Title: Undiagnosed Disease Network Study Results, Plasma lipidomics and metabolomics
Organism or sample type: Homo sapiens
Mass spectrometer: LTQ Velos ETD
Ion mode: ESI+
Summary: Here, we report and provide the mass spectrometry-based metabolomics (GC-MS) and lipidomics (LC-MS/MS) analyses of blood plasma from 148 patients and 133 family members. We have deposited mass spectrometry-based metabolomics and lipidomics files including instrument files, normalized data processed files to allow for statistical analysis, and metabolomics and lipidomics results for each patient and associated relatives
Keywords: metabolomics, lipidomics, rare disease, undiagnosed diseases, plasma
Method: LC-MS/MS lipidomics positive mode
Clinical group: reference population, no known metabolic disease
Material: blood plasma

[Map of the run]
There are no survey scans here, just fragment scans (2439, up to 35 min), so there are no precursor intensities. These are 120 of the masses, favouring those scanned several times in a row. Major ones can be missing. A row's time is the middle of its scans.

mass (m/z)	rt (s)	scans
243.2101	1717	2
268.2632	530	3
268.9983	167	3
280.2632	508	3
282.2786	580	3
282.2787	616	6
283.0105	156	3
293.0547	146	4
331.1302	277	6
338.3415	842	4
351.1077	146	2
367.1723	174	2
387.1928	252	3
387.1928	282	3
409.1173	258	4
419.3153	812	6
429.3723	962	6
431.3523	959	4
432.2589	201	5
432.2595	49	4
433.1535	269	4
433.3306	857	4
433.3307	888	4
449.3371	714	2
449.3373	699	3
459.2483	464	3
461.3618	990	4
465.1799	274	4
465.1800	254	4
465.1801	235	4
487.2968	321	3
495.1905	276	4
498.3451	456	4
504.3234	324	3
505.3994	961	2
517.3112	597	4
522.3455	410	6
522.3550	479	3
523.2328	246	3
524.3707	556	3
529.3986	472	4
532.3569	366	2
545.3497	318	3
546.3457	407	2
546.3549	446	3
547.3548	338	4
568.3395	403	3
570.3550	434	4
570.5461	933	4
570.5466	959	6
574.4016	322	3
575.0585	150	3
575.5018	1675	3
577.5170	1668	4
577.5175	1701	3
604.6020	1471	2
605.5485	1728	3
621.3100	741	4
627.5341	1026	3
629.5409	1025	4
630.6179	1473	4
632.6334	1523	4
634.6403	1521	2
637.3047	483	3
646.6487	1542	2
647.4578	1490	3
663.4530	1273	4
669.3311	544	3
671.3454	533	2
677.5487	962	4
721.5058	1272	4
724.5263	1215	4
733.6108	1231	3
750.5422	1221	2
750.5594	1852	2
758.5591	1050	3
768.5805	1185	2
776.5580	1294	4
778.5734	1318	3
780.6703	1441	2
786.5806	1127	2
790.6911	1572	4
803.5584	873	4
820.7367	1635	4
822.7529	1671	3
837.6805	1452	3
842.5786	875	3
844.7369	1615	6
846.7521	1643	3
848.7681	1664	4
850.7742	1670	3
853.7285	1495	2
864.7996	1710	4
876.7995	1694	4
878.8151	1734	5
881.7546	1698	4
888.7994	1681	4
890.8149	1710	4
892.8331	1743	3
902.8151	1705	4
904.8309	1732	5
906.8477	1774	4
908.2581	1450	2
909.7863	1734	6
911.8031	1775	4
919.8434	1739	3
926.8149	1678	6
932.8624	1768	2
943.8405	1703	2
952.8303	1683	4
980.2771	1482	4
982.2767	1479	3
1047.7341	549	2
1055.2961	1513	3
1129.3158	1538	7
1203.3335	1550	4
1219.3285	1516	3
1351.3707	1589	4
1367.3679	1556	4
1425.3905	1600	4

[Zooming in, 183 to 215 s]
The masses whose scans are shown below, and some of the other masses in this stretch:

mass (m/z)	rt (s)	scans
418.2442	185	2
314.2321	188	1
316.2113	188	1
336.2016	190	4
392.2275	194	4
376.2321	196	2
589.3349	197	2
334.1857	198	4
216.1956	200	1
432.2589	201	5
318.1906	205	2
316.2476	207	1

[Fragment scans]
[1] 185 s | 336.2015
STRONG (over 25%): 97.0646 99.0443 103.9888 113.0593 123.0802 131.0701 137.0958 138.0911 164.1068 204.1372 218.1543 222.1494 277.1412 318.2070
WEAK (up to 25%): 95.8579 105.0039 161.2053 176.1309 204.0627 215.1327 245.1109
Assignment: Tentative composition C15H30NO7+. Another ion of the same compound would help confirm this. (p = 0.88).
Peak formulas, by exact mass:
- m/z 222.1494 C13H20NO2+
- m/z 218.1543 C14H20NO+
- m/z 204.1372 C13H18NO+
- m/z 164.1068 C10H14NO+
- m/z 138.0911 C8H12NO+
- m/z 137.0958 C9H13O+
- m/z 131.0701 C6H11O3+
- m/z 123.0802 C8H11O+
- m/z 113.0593 C6H9O2+
- m/z 99.0443 C5H7O2+
- m/z 97.0646 C6H9O+

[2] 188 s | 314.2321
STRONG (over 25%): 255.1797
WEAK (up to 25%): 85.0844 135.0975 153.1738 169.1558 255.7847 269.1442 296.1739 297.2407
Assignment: Tentative composition C17H32NO4+. This scan alone may not settle the call.

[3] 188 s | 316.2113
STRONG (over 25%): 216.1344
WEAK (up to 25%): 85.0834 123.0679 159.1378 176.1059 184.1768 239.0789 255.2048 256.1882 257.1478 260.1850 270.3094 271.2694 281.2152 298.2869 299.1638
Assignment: Tentative composition C16H30NO5+. This scan alone may not settle the call.

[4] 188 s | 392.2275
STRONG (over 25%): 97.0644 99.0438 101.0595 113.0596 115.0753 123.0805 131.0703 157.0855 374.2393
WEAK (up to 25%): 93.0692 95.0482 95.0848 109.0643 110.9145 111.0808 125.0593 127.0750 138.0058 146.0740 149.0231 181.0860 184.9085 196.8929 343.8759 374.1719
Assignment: Tentative composition C18H34NO8+. (p = 0.64).
Peak formulas, by exact mass:
- m/z 181.0860 C10H13O3+
- m/z 157.0855 C8H13O3+
- m/z 149.0231 C8H5O3+
- m/z 131.0703 C6H11O3+
- m/z 127.0750 C7H11O2+
- m/z 125.0593 C7H9O2+
- m/z 123.0805 C8H11O+
- m/z 115.0753 C6H11O2+
- m/z 113.0596 C6H9O2+
- m/z 111.0808 C7H11O+
- m/z 109.0643 C7H9O+
- m/z 101.0595 C5H9O2+
- m/z 99.0438 C5H7O2+
- m/z 97.0644 C6H9O+
- m/z 95.0848 C7H11+
- m/z 95.0482 C6H7O+
- m/z 93.0692 C7H9+

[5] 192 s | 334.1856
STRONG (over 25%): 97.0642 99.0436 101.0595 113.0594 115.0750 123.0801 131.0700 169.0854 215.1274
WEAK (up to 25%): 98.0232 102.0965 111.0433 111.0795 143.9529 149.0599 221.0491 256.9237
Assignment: Likely formula C15H24O7 ([M+NH4]+, ion C15H28NO7+). This scan alone may not settle the call. (p = 0.75).
Peak formulas, by exact mass:
- m/z 215.1274 C11H19O4+ (loss of C4H9NO3)
- m/z 169.0854 C9H13O3+ (loss of C6H15NO4)
- m/z 149.0599 C9H9O2+
- m/z 131.0700 C6H11O3+
- m/z 123.0801 C8H11O+
- m/z 115.0750 C6H11O2+
- m/z 113.0594 C6H9O2+
- m/z 111.0795 C7H11O+
- m/z 111.0433 C6H7O2+
- m/z 101.0595 C5H9O2+
- m/z 99.0436 C5H7O2+
- m/z 97.0642 C6H9O+

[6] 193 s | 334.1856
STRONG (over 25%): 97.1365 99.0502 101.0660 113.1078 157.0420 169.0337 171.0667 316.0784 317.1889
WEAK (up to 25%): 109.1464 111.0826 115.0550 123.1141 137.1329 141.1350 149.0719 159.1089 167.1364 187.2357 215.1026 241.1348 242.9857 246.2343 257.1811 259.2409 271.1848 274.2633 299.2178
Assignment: Composition C15H28NO7+; not identified further. This scan alone may not settle the call. Some main peaks are unassigned, so the spectrum may be mixed.

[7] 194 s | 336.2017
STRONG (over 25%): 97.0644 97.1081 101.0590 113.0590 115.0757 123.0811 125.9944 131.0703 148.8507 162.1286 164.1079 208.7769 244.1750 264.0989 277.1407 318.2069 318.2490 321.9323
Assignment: Composition C15H30NO7+; not identified further. Another ion of the same compound would help confirm this.

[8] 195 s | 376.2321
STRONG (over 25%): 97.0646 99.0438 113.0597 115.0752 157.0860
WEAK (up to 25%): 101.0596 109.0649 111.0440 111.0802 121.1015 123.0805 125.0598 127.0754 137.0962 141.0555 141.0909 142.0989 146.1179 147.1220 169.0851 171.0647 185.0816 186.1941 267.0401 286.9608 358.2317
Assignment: Likely formula C18H30O7 ([M+NH4]+, ion C18H34NO7+). This scan alone may not settle the call. (p = 0.76).
Peak formulas, by exact mass:
- m/z 185.0816 C9H13O4+ (loss of C9H21NO3)
- m/z 171.0647 C8H11O4+
- m/z 169.0851 C9H13O3+
- m/z 157.0860 C8H13O3+
- m/z 141.0909 C8H13O2+
- m/z 141.0555 C7H9O3+
- m/z 137.0962 C9H13O+
- m/z 127.0754 C7H11O2+
- m/z 125.0598 C7H9O2+
- m/z 123.0805 C8H11O+
- m/z 121.1015 C9H13+
- m/z 115.0752 C6H11O2+
- m/z 113.0597 C6H9O2+
- m/z 111.0802 C7H11O+
- m/z 111.0440 C6H7O2+
- m/z 109.0649 C7H9O+
- m/z 101.0596 C5H9O2+
- m/z 99.0438 C5H7O2+
- m/z 97.0646 C6H9O+

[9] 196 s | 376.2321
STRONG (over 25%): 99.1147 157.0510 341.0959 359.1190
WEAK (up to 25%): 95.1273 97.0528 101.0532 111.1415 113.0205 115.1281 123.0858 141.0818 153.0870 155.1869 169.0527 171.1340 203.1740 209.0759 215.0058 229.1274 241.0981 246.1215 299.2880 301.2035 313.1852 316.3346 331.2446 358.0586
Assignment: Composition C18H34NO7+; not identified further. This scan alone may not settle the call. Some main peaks are unassigned, so the spectrum may be mixed.

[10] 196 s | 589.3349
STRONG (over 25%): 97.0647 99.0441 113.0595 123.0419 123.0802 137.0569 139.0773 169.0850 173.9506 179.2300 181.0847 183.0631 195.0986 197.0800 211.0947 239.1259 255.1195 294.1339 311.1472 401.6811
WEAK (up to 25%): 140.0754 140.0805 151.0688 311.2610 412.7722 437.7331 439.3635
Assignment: By mass alone: 123.0802 C8H11O+, 113.0595 C6H9O2+, 99.0441 C5H7O2+, 97.0647 C6H9O+.

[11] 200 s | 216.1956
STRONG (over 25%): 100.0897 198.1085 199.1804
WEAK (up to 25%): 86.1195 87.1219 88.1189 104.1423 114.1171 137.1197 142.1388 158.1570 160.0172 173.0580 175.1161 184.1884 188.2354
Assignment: Tentative composition C12H26NO2+.

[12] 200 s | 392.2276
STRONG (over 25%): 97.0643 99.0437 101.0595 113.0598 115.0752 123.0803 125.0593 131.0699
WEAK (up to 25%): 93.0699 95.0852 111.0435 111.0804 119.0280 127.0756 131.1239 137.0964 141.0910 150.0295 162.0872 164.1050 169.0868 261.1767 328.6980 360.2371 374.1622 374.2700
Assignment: Tentative composition C18H34NO8+. (p = 0.64).
Peak formulas, by exact mass:
- m/z 169.0868 C9H13O3+
- m/z 141.0910 C8H13O2+
- m/z 137.0964 C9H13O+
- m/z 131.0699 C6H11O3+
- m/z 127.0756 C7H11O2+
- m/z 125.0593 C7H9O2+
- m/z 123.0803 C8H11O+
- m/z 115.0752 C6H11O2+
- m/z 113.0598 C6H9O2+
- m/z 111.0804 C7H11O+
- m/z 111.0435 C6H7O2+
- m/z 101.0595 C5H9O2+
- m/z 99.0437 C5H7O2+
- m/z 97.0643 C6H9O+
- m/z 95.0852 C7H11+
- m/z 93.0699 C7H9+

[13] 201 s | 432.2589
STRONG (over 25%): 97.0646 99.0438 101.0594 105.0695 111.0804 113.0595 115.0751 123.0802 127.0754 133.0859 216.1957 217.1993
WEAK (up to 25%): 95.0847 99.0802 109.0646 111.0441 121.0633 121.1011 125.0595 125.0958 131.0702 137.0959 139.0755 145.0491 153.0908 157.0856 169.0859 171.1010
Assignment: Tentative formulas, best first: C21H38NO8+, score 0.82; C22H42NO3S2+, score 0.11. If right, neutral C21H34O8, [M+NH4]+. Under C21H38NO8+: fragments: 216.1957 C12H26NO2+, 171.1010 C9H15O3+, 169.0859 C9H13O3+, 157.0856 C8H13O3+, 153.0908 C9H13O2+, 145.0491 C6H9O4+, 139.0755 C8H11O2+, 137.0959 C9H13O+, 133.0859 C6H13O3+, 131.0702 C6H11O3+, 127.0754 C7H11O2+, 125.0958 C8H13O+, 125.0595 C7H9O2+, 123.0802 C8H11O+, 121.1011 C9H13+, 115.0751 C6H11O2+, 113.0595 C6H9O2+, 111.0804 C7H11O+, 111.0441 C6H7O2+, 109.0646 C7H9O+, 105.0695 C8H9+, 101.0594 C5H9O2+, 99.0802 C6H11O+, 99.0438 C5H7O2+, 97.0646 C6H9O+, 95.0847 C7H11+.

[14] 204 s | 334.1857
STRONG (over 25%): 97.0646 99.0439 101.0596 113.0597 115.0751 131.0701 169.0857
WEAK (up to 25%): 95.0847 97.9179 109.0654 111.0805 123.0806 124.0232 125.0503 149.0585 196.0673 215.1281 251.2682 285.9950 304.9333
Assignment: Likely formula C15H24O7 ([M+NH4]+, ion C15H28NO7+). This scan alone may not settle the call. (p = 0.75).
Peak formulas, by exact mass:
- m/z 215.1281 C11H19O4+ (loss of C4H9NO3)
- m/z 169.0857 C9H13O3+ (loss of C6H15NO4)
- m/z 131.0701 C6H11O3+
- m/z 123.0806 C8H11O+
- m/z 115.0751 C6H11O2+
- m/z 113.0597 C6H9O2+
- m/z 111.0805 C7H11O+
- m/z 109.0654 C7H9O+
- m/z 101.0596 C5H9O2+
- m/z 99.0439 C5H7O2+
- m/z 97.0646 C6H9O+
- m/z 95.0847 C7H11+

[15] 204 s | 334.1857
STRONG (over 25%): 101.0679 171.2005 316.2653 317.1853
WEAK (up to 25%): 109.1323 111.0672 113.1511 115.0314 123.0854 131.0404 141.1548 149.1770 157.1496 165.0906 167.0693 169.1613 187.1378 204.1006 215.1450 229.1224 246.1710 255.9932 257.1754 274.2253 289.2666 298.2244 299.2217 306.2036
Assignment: Composition C15H28NO7+; not identified further. This scan alone may not settle the call.

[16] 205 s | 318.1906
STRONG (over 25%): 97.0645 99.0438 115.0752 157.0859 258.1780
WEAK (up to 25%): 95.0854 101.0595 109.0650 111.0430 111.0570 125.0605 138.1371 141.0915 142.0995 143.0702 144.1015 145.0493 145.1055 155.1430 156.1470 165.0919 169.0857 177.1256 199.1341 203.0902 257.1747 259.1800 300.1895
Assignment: Likely formula C15H24O6 ([M+NH4]+, ion C15H28NO6+). (p = 0.85).
Peak formulas, by exact mass:
- m/z 257.1747 C14H25O4+ (loss of CH3NO2)
- m/z 169.0857 C9H13O3+ (loss of C6H15NO3)
- m/z 157.0859 C8H13O3+ (loss of C7H15NO3)
- m/z 155.1430 C10H19O+ (loss of C5H9NO5)
- m/z 141.0915 C8H13O2+ (loss of C7H15NO4)
- m/z 125.0605 C7H9O2+ (loss of C8H19NO4)
- m/z 115.0752 C6H11O2+
- m/z 109.0650 C7H9O+
- m/z 101.0595 C5H9O2+
- m/z 99.0438 C5H7O2+
- m/z 97.0645 C6H9O+
- m/z 95.0854 C7H11+

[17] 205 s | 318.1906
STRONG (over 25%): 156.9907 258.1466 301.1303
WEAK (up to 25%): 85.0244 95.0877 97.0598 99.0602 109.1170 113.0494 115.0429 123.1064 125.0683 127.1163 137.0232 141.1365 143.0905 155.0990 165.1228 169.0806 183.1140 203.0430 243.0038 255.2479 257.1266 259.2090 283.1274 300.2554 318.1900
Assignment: Composition C15H28NO6+; not identified further. This scan alone may not settle the call.

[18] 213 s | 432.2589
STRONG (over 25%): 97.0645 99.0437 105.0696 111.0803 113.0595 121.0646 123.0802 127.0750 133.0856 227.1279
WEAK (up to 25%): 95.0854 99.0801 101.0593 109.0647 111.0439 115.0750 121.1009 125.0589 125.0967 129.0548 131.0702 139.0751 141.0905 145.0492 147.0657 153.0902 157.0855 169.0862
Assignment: Tentative formulas, best first: C21H38NO8+, score 0.83. If right, neutral C21H34O8, [M+NH4]+. Under C21H38NO8+: assigned product ions: 227.1279 C12H19O4+, 169.0862 C9H13O3+, 157.0855 C8H13O3+, 153.0902 C9H13O2+, 147.0657 C6H11O4+, 145.0492 C6H9O4+, 141.0905 C8H13O2+, 139.0751 C8H11O2+, 133.0856 C6H13O3+, 131.0702 C6H11O3+, 129.0548 C6H9O3+, 127.0750 C7H11O2+, 125.0967 C8H13O+, 125.0589 C7H9O2+, 123.0802 C8H11O+, 121.1009 C9H13+, 121.0646 C8H9O+, 115.0750 C6H11O2+, 113.0595 C6H9O2+, 111.0803 C7H11O+, 111.0439 C6H7O2+, 109.0647 C7H9O+, 105.0696 C8H9+, 101.0593 C5H9O2+, 99.0801 C6H11O+, 99.0437 C5H7O2+, 97.0645 C6H9O+, 95.0854 C7H11+.

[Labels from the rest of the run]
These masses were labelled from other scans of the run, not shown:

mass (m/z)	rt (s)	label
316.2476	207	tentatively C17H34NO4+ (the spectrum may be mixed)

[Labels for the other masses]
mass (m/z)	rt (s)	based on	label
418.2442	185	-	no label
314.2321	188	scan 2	tentatively C17H32NO4+
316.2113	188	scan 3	tentatively C16H30NO5+
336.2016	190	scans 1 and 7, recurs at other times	tentatively C15H30NO7+ (perhaps background, or a peak's tail)
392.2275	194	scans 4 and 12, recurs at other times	tentatively C18H34NO8+ (perhaps background, or a peak's tail)
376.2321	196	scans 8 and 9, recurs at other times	probably C18H30O7 [M+NH4]+ (perhaps background, or a peak's tail)
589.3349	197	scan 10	no label
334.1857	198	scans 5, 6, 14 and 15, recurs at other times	probably C15H24O7 [M+NH4]+ (perhaps background, or a peak's tail)
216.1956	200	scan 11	tentatively C12H26NO2+
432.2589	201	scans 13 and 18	no label
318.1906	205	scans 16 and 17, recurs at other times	probably C15H24O6 [M+NH4]+ (perhaps background, or a peak's tail)